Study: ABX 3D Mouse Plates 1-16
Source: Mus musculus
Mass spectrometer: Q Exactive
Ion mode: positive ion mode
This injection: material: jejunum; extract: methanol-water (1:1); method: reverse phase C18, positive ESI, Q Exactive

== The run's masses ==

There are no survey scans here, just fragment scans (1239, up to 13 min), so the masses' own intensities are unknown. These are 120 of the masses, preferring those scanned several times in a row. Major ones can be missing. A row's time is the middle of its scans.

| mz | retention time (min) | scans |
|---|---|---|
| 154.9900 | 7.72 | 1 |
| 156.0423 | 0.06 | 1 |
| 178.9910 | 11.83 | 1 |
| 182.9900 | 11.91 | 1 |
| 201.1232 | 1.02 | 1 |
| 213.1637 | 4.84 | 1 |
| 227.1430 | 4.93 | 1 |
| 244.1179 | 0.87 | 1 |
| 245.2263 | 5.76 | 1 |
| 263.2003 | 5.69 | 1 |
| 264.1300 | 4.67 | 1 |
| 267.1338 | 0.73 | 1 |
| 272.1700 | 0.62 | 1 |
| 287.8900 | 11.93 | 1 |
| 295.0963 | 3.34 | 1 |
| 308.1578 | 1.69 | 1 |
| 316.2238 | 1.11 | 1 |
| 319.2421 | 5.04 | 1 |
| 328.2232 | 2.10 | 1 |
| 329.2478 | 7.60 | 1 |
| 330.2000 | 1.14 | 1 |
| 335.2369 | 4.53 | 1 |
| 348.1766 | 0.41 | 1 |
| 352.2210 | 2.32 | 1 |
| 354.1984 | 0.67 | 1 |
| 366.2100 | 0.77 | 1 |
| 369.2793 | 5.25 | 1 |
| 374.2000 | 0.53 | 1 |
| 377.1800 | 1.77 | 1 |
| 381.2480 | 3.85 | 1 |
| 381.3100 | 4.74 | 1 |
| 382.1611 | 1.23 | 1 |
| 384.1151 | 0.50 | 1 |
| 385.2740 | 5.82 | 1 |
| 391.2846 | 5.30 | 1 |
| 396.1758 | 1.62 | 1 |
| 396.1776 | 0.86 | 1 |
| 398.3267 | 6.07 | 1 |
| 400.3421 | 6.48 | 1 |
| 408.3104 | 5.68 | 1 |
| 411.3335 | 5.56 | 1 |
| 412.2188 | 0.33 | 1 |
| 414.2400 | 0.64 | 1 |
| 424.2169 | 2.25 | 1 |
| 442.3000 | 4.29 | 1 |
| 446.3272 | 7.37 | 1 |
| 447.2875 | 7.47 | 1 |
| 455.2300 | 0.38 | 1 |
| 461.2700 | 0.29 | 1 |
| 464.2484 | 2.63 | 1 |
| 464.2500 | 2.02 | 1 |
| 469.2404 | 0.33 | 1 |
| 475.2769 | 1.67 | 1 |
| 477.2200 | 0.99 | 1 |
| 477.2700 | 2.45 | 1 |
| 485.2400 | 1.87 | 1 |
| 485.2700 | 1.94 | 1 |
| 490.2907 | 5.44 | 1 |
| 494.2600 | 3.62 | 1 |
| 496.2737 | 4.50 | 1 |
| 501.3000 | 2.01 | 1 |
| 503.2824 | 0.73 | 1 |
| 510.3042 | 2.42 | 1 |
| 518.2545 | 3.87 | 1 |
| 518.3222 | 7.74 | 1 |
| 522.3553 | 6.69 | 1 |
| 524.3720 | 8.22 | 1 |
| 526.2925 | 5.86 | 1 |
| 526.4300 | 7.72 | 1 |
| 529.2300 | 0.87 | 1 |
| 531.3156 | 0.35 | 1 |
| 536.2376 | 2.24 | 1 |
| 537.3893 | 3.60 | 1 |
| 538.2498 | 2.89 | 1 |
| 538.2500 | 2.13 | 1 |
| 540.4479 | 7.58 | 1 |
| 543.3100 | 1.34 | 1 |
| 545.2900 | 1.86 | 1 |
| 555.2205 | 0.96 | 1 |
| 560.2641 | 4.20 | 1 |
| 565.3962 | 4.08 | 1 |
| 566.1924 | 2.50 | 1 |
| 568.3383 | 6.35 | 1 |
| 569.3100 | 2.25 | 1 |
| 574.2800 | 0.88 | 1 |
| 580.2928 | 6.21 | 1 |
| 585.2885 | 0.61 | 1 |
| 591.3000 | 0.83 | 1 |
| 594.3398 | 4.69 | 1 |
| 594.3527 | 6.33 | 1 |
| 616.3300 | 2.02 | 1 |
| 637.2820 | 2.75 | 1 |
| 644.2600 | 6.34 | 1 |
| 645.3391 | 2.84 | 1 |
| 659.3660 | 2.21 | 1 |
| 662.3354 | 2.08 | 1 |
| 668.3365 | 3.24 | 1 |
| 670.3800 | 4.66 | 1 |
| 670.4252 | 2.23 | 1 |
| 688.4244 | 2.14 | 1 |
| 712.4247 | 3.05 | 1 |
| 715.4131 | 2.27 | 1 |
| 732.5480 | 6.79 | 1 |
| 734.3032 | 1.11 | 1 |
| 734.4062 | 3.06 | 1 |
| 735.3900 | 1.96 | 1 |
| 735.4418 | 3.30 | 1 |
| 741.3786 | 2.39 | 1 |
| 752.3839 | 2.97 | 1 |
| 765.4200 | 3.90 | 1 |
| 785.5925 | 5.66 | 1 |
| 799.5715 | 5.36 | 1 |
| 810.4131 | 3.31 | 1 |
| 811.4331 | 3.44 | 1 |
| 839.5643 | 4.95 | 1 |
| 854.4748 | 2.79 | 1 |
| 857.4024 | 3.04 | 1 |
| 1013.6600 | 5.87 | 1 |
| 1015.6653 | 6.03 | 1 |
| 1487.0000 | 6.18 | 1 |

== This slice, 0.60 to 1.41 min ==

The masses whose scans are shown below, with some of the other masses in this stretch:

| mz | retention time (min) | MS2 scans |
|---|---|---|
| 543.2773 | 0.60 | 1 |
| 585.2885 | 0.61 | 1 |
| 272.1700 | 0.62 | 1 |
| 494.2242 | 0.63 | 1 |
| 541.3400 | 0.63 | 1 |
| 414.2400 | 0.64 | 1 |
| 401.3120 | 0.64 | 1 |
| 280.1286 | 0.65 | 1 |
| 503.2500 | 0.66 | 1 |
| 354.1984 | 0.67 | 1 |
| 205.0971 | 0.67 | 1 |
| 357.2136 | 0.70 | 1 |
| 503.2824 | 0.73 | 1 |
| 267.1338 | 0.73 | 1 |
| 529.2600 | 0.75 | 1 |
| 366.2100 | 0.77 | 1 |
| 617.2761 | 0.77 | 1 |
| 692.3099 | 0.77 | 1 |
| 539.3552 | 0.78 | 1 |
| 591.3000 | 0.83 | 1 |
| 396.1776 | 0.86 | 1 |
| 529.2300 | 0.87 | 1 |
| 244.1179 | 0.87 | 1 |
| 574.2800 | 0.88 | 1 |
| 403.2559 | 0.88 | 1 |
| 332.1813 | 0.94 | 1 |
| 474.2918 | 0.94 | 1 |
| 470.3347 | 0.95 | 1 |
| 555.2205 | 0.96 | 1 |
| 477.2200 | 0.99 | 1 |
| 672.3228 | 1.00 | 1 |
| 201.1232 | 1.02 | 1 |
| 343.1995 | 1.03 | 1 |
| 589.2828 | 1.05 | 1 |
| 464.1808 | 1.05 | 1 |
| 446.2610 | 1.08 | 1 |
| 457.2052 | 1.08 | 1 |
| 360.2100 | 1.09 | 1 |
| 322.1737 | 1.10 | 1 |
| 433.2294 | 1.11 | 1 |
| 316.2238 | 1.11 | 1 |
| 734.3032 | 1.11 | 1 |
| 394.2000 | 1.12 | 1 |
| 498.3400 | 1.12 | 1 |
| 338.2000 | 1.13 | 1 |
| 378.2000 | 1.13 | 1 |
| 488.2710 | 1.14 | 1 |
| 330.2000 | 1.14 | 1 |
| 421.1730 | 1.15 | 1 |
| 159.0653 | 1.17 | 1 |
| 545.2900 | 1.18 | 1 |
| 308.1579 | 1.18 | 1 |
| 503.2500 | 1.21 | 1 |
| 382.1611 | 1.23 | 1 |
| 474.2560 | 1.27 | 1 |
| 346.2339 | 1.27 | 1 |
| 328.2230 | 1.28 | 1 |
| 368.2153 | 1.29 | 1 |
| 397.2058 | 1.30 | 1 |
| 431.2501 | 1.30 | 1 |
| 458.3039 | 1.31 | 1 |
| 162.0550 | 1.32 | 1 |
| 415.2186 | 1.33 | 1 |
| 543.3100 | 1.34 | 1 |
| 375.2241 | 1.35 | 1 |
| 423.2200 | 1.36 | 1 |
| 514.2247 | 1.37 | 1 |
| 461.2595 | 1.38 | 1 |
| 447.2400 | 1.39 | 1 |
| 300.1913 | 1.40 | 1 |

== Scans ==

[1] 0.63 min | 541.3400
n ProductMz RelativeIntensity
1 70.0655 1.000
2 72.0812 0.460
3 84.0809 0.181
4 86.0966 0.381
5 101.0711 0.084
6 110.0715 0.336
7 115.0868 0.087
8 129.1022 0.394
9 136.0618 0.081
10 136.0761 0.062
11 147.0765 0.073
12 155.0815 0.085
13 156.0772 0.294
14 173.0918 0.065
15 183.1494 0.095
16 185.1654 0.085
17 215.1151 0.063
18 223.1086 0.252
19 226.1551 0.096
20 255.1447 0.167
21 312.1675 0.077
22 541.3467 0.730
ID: Low-mass fragments fit 173.0918 C7H13N2O3+, 156.0772 C6H10N3O2+, 155.0815 C7H11N2O2+, 147.0765 C5H11N2O3+, 136.0761 C8H10NO+, 136.0618 C5H6N5+, 115.0868 C5H11N2O+, 110.0715 C5H8N3+, 101.0711 C4H9N2O+, 86.0966 C5H12N+, 84.0809 C5H10N+, 72.0812 C4H10N+, 70.0655 C4H8N+.

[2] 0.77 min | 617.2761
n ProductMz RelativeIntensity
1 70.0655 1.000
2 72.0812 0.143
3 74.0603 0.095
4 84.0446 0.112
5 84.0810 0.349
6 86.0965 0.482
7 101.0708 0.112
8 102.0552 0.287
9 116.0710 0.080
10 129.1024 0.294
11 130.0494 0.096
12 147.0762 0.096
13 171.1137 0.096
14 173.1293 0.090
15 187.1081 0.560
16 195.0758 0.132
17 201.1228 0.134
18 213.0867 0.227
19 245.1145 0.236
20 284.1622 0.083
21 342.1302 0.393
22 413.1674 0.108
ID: Likely formula C25H40N6O12 ([M+H]+, ion C25H41N6O12+). Estimated probability 0.91. Likely class: Polypeptides.
Possible structures for C25H40N6O12 [M+H]+ (probability):
CC(=O)NC(CO)C(=O)NC(CCC(=O)O)C(=O)NC(C(=O)NC(C)C(=O)N1CCCC1C(=O)NC(C)C(=O)O)C(C)O (in silico), p=0.12
not listed, p=0.88
Peak assignments:
70.0655: C4H8N+
72.0812: C4H10N+
74.0603: C3H8NO+
84.0446: C4H6NO+
84.0810: C5H10N+
86.0965: C5H12N+
101.0708: C4H9N2O+
102.0552: C4H8NO2+
116.0710: C5H10NO2+
130.0494: C5H8NO3+
147.0762: C5H11N2O3+
171.1137: C8H15N2O2+
173.1293: C8H17N2O2+
187.1081: C8H15N2O3+
195.0758: C9H11N2O3+
201.1228: C9H17N2O3+
213.0867: C9H13N2O4+
245.1145: C11H13N6O+
342.1302: C14H20N3O7+
413.1674: C17H25N4O8+

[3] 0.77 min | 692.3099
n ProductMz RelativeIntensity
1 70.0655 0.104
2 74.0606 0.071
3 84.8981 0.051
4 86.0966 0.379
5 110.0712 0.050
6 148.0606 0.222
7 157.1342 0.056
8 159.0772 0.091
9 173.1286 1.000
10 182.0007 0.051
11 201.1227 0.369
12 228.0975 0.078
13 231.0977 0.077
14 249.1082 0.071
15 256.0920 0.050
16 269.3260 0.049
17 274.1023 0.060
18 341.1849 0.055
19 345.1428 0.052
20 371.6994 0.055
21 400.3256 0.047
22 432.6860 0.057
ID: Likely formula C27H45N7O14 ([M+H]+, ion C27H46N7O14+). Estimated probability 0.93.
Peak assignments:
70.0655: C4H8N+
74.0606: C3H8NO+
86.0966: C5H12N+
110.0712: C5H8N3+
148.0606: C5H10NO4+
157.1342: C8H17N2O+
159.0772: C6H11N2O3+
173.1286: C8H17N2O2+
201.1227: C9H17N2O3+
228.0975: C9H14N3O4+
231.0977: C9H15N2O5+
249.1082: C9H17N2O6+

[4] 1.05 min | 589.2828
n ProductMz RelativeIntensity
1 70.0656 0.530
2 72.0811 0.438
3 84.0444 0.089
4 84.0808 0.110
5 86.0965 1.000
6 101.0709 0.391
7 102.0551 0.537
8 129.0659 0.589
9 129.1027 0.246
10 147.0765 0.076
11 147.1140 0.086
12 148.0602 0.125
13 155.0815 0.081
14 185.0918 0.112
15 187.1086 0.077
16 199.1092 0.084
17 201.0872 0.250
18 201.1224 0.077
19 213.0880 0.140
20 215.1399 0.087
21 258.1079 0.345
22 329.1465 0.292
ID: Likely formula C24H40N6O11 ([M+H]+, ion C24H41N6O11+). Estimated probability 0.86.
Peak assignments:
70.0656: C4H8N+
72.0811: C4H10N+
84.0444: C4H6NO+
84.0808: C5H10N+
86.0965: C5H12N+
101.0709: C4H9N2O+
102.0551: C4H8NO2+
129.0659: C5H9N2O2+
147.0765: C5H11N2O3+
147.1140: C6H15N2O2+
148.0602: C5H10NO4+
155.0815: C7H11N2O2+
185.0918: C8H13N2O3+
187.1086: C8H15N2O3+
201.0872: C8H13N2O4+
215.1399: C10H19N2O3+
258.1079: C10H16N3O5+
329.1465: C13H21N4O6+

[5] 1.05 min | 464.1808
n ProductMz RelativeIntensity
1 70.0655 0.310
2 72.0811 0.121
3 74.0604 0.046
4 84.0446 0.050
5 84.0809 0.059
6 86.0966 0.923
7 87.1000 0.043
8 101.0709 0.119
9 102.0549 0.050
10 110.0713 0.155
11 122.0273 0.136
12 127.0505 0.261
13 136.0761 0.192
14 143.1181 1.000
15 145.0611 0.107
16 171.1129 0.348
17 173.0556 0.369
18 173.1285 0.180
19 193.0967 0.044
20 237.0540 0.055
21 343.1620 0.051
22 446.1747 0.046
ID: Likely formula C17H29N5O8S ([M+H]+, ion C17H30N5O8S+). Estimated probability 0.88.
Possible structures for C17H29N5O8S [M+H]+ (probability):
CC(C)CC(NC(=O)CN)C(=O)NCC(=O)NC(CC(=O)O)C(=O)NC(CS)C(=O)O (in silico), p=0.19
not listed, p=0.81
Peak assignments:
70.0655: C4H8N+
72.0811: C4H10N+
74.0604: C3H8NO+
84.0446: C4H6NO+
84.0809: C5H10N+
86.0966: C5H12N+
101.0709: C4H9N2O+
102.0549: C4H8NO2+
110.0713: C5H8N3+
122.0273: C3H8NO2S+
127.0505: C5H7N2O2+
136.0761: C8H10NO+
143.1181: C7H15N2O+
145.0611: C5H9N2O3+
171.1129: C8H15N2O2+
173.0556: C6H9N2O4+
173.1285: C8H17N2O2+
193.0967: C10H13N2O2+
343.1620: C14H23N4O6+

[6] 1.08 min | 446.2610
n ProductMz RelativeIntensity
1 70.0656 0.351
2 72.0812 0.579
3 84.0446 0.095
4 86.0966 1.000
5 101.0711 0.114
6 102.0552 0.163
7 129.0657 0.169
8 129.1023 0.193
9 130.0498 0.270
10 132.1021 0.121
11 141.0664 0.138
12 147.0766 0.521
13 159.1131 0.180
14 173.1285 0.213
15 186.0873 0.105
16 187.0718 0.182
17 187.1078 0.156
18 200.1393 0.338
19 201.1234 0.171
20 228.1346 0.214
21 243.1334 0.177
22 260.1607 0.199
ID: Likely formula C19H35N5O7 ([M+H]+, ion C19H36N5O7+). This scan alone may not settle the call. Estimated probability 0.91.
Possible structures for C19H35N5O7 [M+H]+ (probability):
CC(C)CC(NC(=O)C(CO)NC(=O)C(CCC(N)=O)NC(=O)C(N)C(C)C)C(=O)O (in silico), p=0.09
CCC(C)C(NC(=O)C(CO)NC(=O)C(CCC(N)=O)NC(=O)C(N)C(C)C)C(=O)O (in silico), p=0.05
not listed, p=0.86
Peak assignments:
70.0656: C4H8N+
72.0812: C4H10N+
84.0446: C4H6NO+
86.0966: C5H12N+
101.0711: C4H9N2O+
102.0552: C4H8NO2+
129.0657: C5H9N2O2+
130.0498: C5H8NO3+
132.1021: C6H14NO2+
141.0664: C6H9N2O2+
147.0766: C5H11N2O3+
159.1131: C7H15N2O2+
173.1285: C8H17N2O2+
186.0873: C7H12N3O3+
187.0718: C7H11N2O4+
187.1078: C8H15N2O3+
200.1393: C9H18N3O2+
201.1234: C9H17N2O3+
228.1346: C10H18N3O3+
243.1334: C11H19N2O4+
260.1607: C11H22N3O4+

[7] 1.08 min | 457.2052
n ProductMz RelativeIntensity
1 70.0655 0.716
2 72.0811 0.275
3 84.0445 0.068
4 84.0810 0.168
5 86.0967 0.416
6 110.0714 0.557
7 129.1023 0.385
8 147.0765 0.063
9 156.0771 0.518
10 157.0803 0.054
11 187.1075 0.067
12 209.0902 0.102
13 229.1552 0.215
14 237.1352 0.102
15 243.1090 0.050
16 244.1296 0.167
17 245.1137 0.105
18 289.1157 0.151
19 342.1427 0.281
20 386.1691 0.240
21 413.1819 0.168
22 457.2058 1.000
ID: Likely formula C21H30N4O6 ([M+Na]+, ion C21H30N4NaO6+). Estimated probability 0.89. Likely class: Polypeptides.
Possible structures for C21H30N4O6 [M+Na]+ (probability):
CC(NC(=O)C1CCCN1C(=O)C(NC(=O)C(N)Cc1ccccc1)C(C)O)C(=O)O (in silico), p=0.08
CC(NC(=O)C1CCCN1C(=O)C(Cc1ccccc1)NC(=O)C(N)C(C)O)C(=O)O (in silico), p=0.05
not listed, p=0.87
Peak assignments:
70.0655: C4H8N+
72.0811: C4H10N+
84.0445: C4H6NO+
84.0810: C5H10N+
86.0967: C5H12N+
110.0714: C5H8N3+
147.0765: C5H11N2O3+
156.0771: C6H10N3O2+
187.1075: C8H15N2O3+
209.0902: C8H14N2NaO3+
229.1552: C11H21N2O3+
237.1352: C11H17N4O2+
243.1090: C9H15N4O4+
244.1296: C10H18N3O4+
245.1137: C10H17N2O5+
289.1157: C13H18N2NaO4+
342.1427: C16H21N3NaO4+
386.1691: C18H25N3NaO5+ loss of C3H5NO
457.2058: precursor

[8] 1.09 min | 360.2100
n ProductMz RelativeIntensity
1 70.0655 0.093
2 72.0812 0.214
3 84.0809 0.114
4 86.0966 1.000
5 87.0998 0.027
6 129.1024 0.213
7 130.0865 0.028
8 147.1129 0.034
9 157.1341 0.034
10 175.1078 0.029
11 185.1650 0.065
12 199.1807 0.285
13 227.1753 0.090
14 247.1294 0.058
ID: Tentative formulas, best first: C20H30N3OS+ 0.15. Low-mass fragments fit 86.0966 C5H12N+, 84.0809 C5H10N+, 72.0812 C4H10N+, 70.0655 C4H8N+.

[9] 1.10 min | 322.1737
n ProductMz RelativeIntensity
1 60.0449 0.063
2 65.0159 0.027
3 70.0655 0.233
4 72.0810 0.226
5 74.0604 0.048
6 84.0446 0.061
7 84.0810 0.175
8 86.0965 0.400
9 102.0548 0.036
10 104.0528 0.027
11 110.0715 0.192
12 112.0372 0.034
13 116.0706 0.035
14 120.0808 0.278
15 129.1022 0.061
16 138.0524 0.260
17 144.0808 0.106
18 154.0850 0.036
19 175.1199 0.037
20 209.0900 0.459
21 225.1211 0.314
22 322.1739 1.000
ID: Tentative composition C14H25N3NaO4+. Estimated probability 0.65.
Peak assignments:
60.0449: C2H6NO+
70.0655: C4H8N+
72.0810: C4H10N+
74.0604: C3H8NO+
84.0446: C4H6NO+
84.0810: C5H10N+
86.0965: C5H12N+
102.0548: C4H8NO2+
110.0715: C5H8N3+
112.0372: C3H7NNaO2+
116.0706: C5H10NO2+
120.0808: C8H10N+
138.0524: C5H9NNaO2+
144.0808: C10H10N+
154.0850: C6H13NNaO2+
175.1199: C9H16N2Na+
209.0900: C8H14N2NaO3+
225.1211: C9H18N2NaO3+ loss of C5H7NO
322.1739: precursor

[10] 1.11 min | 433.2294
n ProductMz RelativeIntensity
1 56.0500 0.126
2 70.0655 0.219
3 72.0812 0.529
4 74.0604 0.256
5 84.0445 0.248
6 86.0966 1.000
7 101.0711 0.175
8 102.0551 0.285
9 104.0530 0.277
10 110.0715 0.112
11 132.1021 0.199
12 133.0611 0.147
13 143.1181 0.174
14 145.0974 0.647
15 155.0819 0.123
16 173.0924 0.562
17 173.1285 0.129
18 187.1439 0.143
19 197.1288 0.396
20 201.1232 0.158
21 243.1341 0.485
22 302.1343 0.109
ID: Tentative composition C18H33N4O8+. Estimated probability 0.69.
Peak assignments:
56.0500: C3H6N+
70.0655: C4H8N+
72.0812: C4H10N+
74.0604: C3H8NO+
84.0445: C4H6NO+
86.0966: C5H12N+
101.0711: C4H9N2O+
102.0551: C4H8NO2+
110.0715: C5H8N3+
132.1021: C6H14NO2+
133.0611: C4H9N2O3+
143.1181: C7H15N2O+
145.0974: C6H13N2O2+
155.0819: C7H11N2O2+
173.0924: C7H13N2O3+
173.1285: C8H17N2O2+
187.1439: C9H19N2O2+
197.1288: C10H17N2O2+
201.1232: C9H17N2O3+
243.1341: C11H19N2O4+
302.1343: C12H20N3O6+

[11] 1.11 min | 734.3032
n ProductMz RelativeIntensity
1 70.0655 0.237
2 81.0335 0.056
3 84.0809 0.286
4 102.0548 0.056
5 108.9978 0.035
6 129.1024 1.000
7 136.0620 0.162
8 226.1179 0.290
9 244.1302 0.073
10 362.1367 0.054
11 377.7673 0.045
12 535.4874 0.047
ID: Likely formula C29H47N7O13S ([M+H]+, ion C29H48N7O13S+). Estimated probability 0.83. Likely class: Polypeptides. This scan alone may not settle the call.
Possible structures for C29H47N7O13S [M+H]+ (probability):
CSCCC(NC(=O)C(CC(=O)O)NC(=O)C1CCCN1C(=O)C(CCC(=O)O)NC(=O)C(CCCCN)NC(=O)C(N)CC(=O)O)C(=O)O (in silico), p=0.08
CSCCC(NC(=O)C(CC(=O)O)NC(=O)C1CCCN1C(=O)C(CCC(=O)O)NC(=O)C(CC(=O)O)NC(=O)C(N)CCCCN)C(=O)O (in silico), p=0.03
not listed, p=0.89
Peak assignments:
70.0655: C4H8N+
81.0335: C5H5O+
84.0809: C5H10N+
102.0548: C4H8NO2+
136.0620: C5H6N5+
362.1367: C18H16N7O2+

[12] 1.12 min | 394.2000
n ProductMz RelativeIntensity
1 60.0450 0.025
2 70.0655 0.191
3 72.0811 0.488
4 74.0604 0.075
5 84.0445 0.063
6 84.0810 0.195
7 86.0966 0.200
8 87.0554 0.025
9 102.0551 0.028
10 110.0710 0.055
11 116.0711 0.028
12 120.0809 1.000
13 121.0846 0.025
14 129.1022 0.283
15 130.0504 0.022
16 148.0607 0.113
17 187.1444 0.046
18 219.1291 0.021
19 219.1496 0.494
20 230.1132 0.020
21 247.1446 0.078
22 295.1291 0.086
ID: Tentative formulas, best first: C16H32N3O6S+ 0.10. Low-mass fragments fit 148.0607 C5H10NO4+, 120.0809 C8H10N+, 110.0710 C5H8N3+, 86.0966 C5H12N+, 84.0810 C5H10N+, 84.0445 C4H6NO+, 74.0604 C3H8NO+, 72.0811 C4H10N+, 70.0655 C4H8N+.

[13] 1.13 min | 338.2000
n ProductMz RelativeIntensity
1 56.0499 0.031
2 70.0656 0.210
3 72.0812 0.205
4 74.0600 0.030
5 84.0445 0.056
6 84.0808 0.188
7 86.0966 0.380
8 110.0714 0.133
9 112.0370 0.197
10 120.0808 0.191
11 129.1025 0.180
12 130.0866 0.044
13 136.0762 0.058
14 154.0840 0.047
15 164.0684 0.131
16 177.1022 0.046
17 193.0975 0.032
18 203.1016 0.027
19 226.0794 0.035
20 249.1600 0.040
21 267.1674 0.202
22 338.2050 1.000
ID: Low-mass fragments fit 136.0762 C8H10NO+, 130.0866 C6H12NO2+, 120.0808 C8H10N+, 110.0714 C5H8N3+, 86.0966 C5H12N+, 84.0808 C5H10N+, 84.0445 C4H6NO+, 74.0600 C3H8NO+, 72.0812 C4H10N+, 70.0656 C4H8N+, 56.0499 C3H6N+.

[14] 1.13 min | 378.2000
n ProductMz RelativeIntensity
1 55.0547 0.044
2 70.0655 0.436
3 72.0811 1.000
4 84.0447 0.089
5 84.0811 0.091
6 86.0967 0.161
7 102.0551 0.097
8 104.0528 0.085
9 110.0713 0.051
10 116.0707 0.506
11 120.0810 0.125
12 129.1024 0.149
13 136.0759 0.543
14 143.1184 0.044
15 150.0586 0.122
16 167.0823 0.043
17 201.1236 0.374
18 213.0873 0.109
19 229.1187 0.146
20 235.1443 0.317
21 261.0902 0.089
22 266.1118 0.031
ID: The ion is C17H29N3NaO5+. Another ion of the same compound would help confirm this. Estimated probability 0.91.
Peak assignments:
55.0547: C4H7+
70.0655: C4H8N+
72.0811: C4H10N+
84.0447: C4H6NO+
84.0811: C5H10N+
86.0967: C5H12N+
102.0551: C4H8NO2+
110.0713: C5H8N3+
116.0707: C5H10NO2+
120.0810: C8H10N+
136.0759: C8H10NO+
143.1184: C7H15N2O+
167.0823: C8H11N2O2+
201.1236: C9H17N2O3+
213.0873: C9H13N2O4+
229.1187: C10H17N2O4+
235.1443: C13H19N2O2+

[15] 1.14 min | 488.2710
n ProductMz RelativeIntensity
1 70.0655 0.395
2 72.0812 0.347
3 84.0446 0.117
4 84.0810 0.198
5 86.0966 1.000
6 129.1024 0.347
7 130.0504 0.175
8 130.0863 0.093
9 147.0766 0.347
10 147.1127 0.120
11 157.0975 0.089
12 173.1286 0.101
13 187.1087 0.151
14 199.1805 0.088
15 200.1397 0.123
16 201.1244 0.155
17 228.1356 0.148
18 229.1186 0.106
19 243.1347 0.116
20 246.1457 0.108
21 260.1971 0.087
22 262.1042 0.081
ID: Tentative composition C21H38N5O8+. Estimated probability 0.68.
Peak assignments:
70.0655: C4H8N+
72.0812: C4H10N+
84.0446: C4H6NO+
84.0810: C5H10N+
86.0966: C5H12N+
130.0504: C5H8NO3+
130.0863: C6H12NO2+
147.0766: C5H11N2O3+
147.1127: C6H15N2O2+
157.0975: C7H13N2O2+
173.1286: C8H17N2O2+
187.1087: C8H15N2O3+
199.1805: C11H23N2O+
200.1397: C9H18N3O2+
201.1244: C9H17N2O3+
229.1186: C10H17N2O4+
243.1347: C11H19N2O4+
246.1457: C10H20N3O4+
260.1971: C12H26N3O3+
262.1042: C9H16N3O6+

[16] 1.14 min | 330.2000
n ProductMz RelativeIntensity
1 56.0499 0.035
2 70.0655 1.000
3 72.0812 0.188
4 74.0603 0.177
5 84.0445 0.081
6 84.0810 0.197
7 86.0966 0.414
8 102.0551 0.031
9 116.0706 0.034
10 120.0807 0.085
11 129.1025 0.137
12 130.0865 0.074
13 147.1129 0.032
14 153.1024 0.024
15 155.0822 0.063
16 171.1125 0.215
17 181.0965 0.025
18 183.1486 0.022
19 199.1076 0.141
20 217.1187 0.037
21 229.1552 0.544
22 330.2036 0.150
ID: Likely formula C15H27N3O5 ([M+H]+, ion C15H28N3O5+). Estimated probability 0.71.
Peak assignments:
70.0655: C4H8N+
72.0812: C4H10N+
74.0603: C3H8NO+
84.0445: C4H6NO+
84.0810: C5H10N+
86.0966: C5H12N+
120.0807: C8H10N+
130.0865: C6H12NO2+
155.0822: C7H11N2O2+
171.1125: C8H15N2O2+
199.1076: C9H15N2O3+
229.1552: C11H21N2O3+
330.2036: precursor

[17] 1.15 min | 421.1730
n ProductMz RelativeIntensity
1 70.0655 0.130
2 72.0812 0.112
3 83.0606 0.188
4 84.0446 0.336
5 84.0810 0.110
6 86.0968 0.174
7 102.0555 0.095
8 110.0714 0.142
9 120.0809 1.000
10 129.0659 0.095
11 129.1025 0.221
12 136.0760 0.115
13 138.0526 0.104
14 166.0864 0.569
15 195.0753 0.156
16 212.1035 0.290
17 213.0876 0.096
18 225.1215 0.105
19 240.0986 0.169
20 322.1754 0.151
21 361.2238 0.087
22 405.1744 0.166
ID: Low-mass fragments fit 136.0760 C8H10NO+, 129.0659 C5H9N2O2+, 120.0809 C8H10N+, 110.0714 C5H8N3+, 102.0555 C4H8NO2+, 86.0968 C5H12N+, 84.0810 C5H10N+, 84.0446 C4H6NO+, 83.0606 C4H7N2+, 72.0812 C4H10N+, 70.0655 C4H8N+.

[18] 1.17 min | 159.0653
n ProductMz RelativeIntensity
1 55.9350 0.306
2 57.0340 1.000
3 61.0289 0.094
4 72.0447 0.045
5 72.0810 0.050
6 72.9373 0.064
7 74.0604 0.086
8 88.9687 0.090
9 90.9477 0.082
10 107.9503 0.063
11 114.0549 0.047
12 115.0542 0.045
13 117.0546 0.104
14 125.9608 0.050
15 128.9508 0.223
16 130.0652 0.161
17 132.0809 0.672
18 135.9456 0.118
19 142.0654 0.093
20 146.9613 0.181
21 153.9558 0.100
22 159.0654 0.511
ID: Tentative composition C7H11O4+.

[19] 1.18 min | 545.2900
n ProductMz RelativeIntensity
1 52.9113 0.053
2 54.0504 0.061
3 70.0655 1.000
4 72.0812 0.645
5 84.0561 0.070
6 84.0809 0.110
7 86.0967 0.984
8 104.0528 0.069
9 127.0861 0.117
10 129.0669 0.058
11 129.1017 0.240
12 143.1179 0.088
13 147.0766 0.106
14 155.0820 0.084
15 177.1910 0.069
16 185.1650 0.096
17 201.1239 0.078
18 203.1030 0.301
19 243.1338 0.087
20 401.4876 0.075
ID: Low-mass fragments fit 155.0820 C7H11N2O2+, 147.0766 C5H11N2O3+, 143.1179 C7H15N2O+, 86.0967 C5H12N+, 84.0809 C5H10N+, 84.0561 C3H6N3+, 72.0812 C4H10N+, 70.0655 C4H8N+.

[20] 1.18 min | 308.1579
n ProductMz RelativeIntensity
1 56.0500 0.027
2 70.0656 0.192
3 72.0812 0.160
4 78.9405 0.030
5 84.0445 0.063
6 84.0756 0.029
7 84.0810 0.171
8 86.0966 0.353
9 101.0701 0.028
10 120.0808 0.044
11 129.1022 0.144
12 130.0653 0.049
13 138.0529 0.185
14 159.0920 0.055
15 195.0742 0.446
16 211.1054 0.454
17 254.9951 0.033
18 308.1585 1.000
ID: Likely formula C13H23N3O4 ([M+Na]+, ion C13H23N3NaO4+). Estimated probability 0.88.
Peak assignments:
56.0500: C3H6N+
70.0656: C4H8N+
72.0812: C4H10N+
84.0445: C4H6NO+
84.0810: C5H10N+
86.0966: C5H12N+
101.0701: C4H9N2O+
120.0808: C8H10N+
130.0653: C9H8N+
138.0529: C5H9NNaO2+
159.0920: C10H11N2+
195.0742: C7H12N2NaO3+
211.1054: C8H16N2NaO3+ loss of C5H7NO
308.1585: precursor

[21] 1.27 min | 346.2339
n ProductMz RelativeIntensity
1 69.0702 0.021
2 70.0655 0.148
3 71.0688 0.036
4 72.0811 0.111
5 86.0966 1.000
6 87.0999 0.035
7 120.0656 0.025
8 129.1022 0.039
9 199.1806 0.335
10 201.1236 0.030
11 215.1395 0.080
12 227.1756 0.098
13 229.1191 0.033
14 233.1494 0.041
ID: [M+H]+ of C16H31N3O5; a weak lead is Leu-Leu-Thr, CC(C)CC(N)C(=O)NC(CC(C)C)C(=O)NC(C(=O)O)C(C)O or something close to it. Estimated probability 0.50. Likely class: Polypeptides.
Peak assignments:
70.0655: C4H8N+
72.0811: C4H10N+
86.0966: C5H12N+
199.1806: C11H23N2O+
215.1395: C10H19N2O3+
227.1756: C12H23N2O2+
233.1494: C10H21N2O4+

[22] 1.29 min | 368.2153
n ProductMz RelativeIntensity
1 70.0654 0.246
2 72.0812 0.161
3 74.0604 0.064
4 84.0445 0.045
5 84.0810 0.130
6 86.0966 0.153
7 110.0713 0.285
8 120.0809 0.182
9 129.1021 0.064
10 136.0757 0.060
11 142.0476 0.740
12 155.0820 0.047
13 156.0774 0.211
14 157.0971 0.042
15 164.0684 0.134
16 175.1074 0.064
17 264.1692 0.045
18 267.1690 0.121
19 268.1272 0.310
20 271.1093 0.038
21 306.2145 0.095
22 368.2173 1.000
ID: Appears at about the same time as scan 21, and the two masses fit one molecule, C16H31N3O5, as [M+H]+ there and [M+Na]+ here. The ion is then C16H31N3NaO5+.
Peak assignments:
70.0654: C4H8N+
72.0812: C4H10N+
74.0604: C3H8NO+
84.0445: C4H6NO+
84.0810: C5H10N+
86.0966: C5H12N+
110.0713: C5H8N3+
120.0809: C8H10N+
136.0757: C8H10NO+
142.0476: C4H9NNaO3+
155.0820: C7H11N2O2+
156.0774: C6H10N3O2+
157.0971: C7H13N2O2+
164.0684: C7H11NNaO2+
175.1074: C7H15N2O3+
264.1692: C12H23N3NaO2+
267.1690: C12H24N2NaO3+
268.1272: C10H19N3NaO4+
306.2145: C15H29N3NaO2+ loss of CH2O3
368.2173: precursor

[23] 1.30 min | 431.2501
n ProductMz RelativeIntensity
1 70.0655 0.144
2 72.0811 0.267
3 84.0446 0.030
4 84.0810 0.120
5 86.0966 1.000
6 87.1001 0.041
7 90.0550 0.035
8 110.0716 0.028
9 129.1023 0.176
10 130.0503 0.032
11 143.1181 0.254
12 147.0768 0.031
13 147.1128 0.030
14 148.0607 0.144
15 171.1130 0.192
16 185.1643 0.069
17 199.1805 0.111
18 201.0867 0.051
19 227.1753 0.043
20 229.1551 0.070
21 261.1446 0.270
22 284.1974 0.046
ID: Likely formula C19H34N4O7 ([M+H]+, ion C19H35N4O7+). Estimated probability 0.99. Likely class: Polypeptides.
Peak assignments:
70.0655: C4H8N+
72.0811: C4H10N+
84.0810: C5H10N+
86.0966: C5H12N+
143.1181: C7H15N2O+
148.0607: C5H10NO4+
171.1130: C8H15N2O2+
185.1643: C10H21N2O+
199.1805: C11H23N2O+
201.0867: C8H13N2O4+
227.1753: C12H23N2O2+
229.1551: C11H21N2O3+
261.1446: C11H21N2O5+
284.1974: C14H26N3O3+

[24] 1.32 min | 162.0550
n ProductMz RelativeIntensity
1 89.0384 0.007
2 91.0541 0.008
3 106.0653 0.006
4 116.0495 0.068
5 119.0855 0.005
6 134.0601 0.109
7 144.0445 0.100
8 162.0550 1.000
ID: Likely formula C9H7NO2 ([M+H]+, ion C9H8NO2+). Estimated probability 0.96. Likely class: Quinolines and derivatives.
Possible structures for C9H7NO2 [M+H]+ (probability):
Quinoline-4,8-diol, Oc1ccnc2c(O)cccc12, p=0.06
quinoline-2,6-diol, Oc1ccc2nc(O)ccc2c1, p=0.05
1,5-isoquinolinediol, O=c1[nH]ccc2c(O)cccc12, p=0.04
4,6-Dihydroxyquinoline, O=c1cc[nH]c2ccc(O)cc12, p=0.04
not listed, p=0.81
Peak assignments:
89.0384: C7H5+ loss of C2H3NO2
91.0541: C7H7+ loss of C2HNO2
106.0653: C7H8N+ loss of C2O2
116.0495: C8H6N+ loss of CH2O2
134.0601: C8H8NO+ loss of CO
144.0445: C9H6NO+ loss of H2O
162.0550: precursor

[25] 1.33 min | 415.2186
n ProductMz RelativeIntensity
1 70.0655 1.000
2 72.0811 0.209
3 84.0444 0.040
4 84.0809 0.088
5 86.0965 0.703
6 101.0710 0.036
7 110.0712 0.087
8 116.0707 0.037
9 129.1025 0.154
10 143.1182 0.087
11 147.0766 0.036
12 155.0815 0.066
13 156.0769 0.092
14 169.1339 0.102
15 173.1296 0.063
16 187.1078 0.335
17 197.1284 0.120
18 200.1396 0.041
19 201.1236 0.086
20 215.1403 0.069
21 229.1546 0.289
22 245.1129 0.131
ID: Likely formula C18H30N4O7 ([M+H]+, ion C18H31N4O7+). Estimated probability 0.96.
Peak assignments:
70.0655: C4H8N+
72.0811: C4H10N+
84.0809: C5H10N+
86.0965: C5H12N+
110.0712: C5H8N3+
143.1182: C7H15N2O+
155.0815: C7H11N2O2+
156.0769: C6H10N3O2+
169.1339: C9H17N2O+
173.1296: C8H17N2O2+
187.1078: C8H15N2O3+
197.1284: C10H17N2O2+
200.1396: C9H18N3O2+
201.1236: C9H17N2O3+
229.1546: C11H21N2O3+
245.1129: C10H17N2O5+

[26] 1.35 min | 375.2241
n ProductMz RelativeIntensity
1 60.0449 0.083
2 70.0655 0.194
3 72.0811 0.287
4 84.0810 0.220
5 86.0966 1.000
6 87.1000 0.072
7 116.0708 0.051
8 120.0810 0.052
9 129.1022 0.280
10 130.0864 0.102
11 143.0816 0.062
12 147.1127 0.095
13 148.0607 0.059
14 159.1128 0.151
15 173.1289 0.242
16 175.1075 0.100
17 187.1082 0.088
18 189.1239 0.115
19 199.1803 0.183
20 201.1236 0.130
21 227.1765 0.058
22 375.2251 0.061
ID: Likely formula C16H30N4O6 ([M+H]+, ion C16H31N4O6+). Estimated probability 0.98.
Peak assignments:
60.0449: C2H6NO+
70.0655: C4H8N+
72.0811: C4H10N+
84.0810: C5H10N+
86.0966: C5H12N+
116.0708: C5H10NO2+
120.0810: C8H10N+
130.0864: C6H12NO2+
143.0816: C6H11N2O2+
147.1127: C6H15N2O2+
148.0607: C5H10NO4+
159.1128: C7H15N2O2+
173.1289: C8H17N2O2+
175.1075: C7H15N2O3+
187.1082: C8H15N2O3+
189.1239: C8H17N2O3+
199.1803: C11H23N2O+
201.1236: C9H17N2O3+
227.1765: C12H23N2O2+
375.2251: precursor

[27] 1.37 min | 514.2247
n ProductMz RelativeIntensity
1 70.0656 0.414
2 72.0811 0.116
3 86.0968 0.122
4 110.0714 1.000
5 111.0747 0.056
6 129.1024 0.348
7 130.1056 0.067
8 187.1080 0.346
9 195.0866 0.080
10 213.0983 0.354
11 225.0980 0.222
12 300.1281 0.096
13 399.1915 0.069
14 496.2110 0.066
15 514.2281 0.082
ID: Likely formula C20H31N7O9 ([M+H]+, ion C20H32N7O9+). Estimated probability 0.96. Likely class: Polypeptides.
Possible structures for C20H31N7O9 [M+H]+ (probability):
CC(C)C(NC(=O)C(N)CC(=O)O)C(=O)NC(CO)C(=O)NC(Cc1cnc[nH]1)C(=O)NCC(=O)O (in silico), p=0.21
not listed, p=0.79
Peak assignments:
70.0656: C4H8N+
72.0811: C4H10N+
86.0968: C5H12N+
110.0714: C5H8N3+
187.1080: C8H15N2O3+
195.0866: C7H15O6+
213.0983: C8H13N4O3+
514.2281: precursor

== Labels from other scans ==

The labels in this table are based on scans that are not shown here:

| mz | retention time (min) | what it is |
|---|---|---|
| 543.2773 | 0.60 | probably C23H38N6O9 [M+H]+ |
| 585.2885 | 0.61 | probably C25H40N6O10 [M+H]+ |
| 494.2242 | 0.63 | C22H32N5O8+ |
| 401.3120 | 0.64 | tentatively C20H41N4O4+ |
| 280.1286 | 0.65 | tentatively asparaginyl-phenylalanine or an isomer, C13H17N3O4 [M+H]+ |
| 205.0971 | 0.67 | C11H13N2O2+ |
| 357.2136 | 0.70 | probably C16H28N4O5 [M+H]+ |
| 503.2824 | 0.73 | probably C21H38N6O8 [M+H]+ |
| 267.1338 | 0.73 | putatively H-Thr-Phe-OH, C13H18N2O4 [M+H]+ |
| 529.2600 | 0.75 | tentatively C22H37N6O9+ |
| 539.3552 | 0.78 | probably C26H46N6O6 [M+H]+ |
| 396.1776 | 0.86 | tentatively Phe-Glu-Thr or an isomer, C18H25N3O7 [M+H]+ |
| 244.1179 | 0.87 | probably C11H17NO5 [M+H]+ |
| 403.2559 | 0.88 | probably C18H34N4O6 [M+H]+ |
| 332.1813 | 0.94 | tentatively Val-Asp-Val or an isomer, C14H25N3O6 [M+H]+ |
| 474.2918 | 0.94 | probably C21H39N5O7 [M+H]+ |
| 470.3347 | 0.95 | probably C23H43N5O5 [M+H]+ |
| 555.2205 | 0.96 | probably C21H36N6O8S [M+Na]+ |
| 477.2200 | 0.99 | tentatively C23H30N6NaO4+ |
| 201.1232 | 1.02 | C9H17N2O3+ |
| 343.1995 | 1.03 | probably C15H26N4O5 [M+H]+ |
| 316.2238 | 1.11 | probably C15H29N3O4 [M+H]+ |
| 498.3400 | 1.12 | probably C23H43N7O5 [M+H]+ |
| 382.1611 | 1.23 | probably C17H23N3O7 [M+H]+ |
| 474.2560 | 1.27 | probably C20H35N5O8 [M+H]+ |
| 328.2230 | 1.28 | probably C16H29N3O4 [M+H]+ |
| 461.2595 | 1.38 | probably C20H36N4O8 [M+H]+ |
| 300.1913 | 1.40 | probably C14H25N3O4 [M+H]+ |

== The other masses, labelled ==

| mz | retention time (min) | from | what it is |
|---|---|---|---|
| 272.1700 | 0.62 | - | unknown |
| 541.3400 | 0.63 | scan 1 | unknown |
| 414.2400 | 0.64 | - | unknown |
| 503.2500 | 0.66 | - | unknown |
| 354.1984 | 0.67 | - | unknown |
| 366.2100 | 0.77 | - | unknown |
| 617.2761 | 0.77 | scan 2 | probably C25H40N6O12 [M+H]+ |
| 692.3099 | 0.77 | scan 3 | probably C27H45N7O14 [M+H]+ |
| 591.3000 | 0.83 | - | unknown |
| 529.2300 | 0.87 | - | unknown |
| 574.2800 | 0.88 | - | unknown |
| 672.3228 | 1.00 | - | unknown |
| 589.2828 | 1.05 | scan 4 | probably C24H40N6O11 [M+H]+ |
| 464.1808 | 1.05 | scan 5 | probably C17H29N5O8S [M+H]+ |
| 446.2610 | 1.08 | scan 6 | probably C19H35N5O7 [M+H]+ |
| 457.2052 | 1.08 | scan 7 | probably C21H30N4O6 [M+Na]+ |
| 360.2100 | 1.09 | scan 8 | unknown |
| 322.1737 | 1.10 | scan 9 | tentatively C14H25N3NaO4+ |
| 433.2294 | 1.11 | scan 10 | tentatively C18H33N4O8+ |
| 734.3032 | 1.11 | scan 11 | probably C29H47N7O13S [M+H]+ |
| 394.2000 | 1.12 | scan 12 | unknown |
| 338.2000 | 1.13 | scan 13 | unknown |
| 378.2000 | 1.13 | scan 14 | probably C17H29N3NaO5+ |
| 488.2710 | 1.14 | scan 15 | tentatively C21H38N5O8+ |
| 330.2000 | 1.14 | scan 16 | probably C15H27N3O5 [M+H]+ |
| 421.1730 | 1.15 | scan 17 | unknown |
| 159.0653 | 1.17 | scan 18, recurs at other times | tentatively C7H11O4+ (perhaps background, or a peak's tail) |
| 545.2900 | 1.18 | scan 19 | unknown |
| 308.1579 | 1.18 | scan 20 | probably C13H23N3O4 [M+Na]+ |
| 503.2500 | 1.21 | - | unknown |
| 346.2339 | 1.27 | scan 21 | tentatively Leu-Leu-Thr or an isomer, C16H31N3O5 [M+H]+ |
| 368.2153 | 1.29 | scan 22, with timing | probably [M+Na]+ of the molecule that gives 346.2339 (tentatively Leu-Leu-Thr or an isomer) |
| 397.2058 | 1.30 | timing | probably [M+Na]+ of the molecule that gives 375.2241 (C16H30N4O6) |
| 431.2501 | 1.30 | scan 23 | probably C19H34N4O7 [M+H]+ |
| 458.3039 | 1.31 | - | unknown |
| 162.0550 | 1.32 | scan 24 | probably C9H7NO2 [M+H]+ |
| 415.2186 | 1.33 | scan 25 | probably C18H30N4O7 [M+H]+ |
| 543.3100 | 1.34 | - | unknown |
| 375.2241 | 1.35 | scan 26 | probably C16H30N4O6 [M+H]+ |
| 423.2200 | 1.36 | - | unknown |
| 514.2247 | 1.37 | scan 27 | probably C20H31N7O9 [M+H]+ |
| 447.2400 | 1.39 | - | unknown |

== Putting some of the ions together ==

- At 1.27 min, 2 masses probably come from one molecule, tentatively Leu-Leu-Thr or an isomer (C16H31N3O5): 346.2339 [M+H]+ and 368.2153 [M+Na]+.
- At 1.35 min, 2 masses probably come from one molecule, C16H30N4O6: 375.2241 [M+H]+ and 397.2058 [M+Na]+.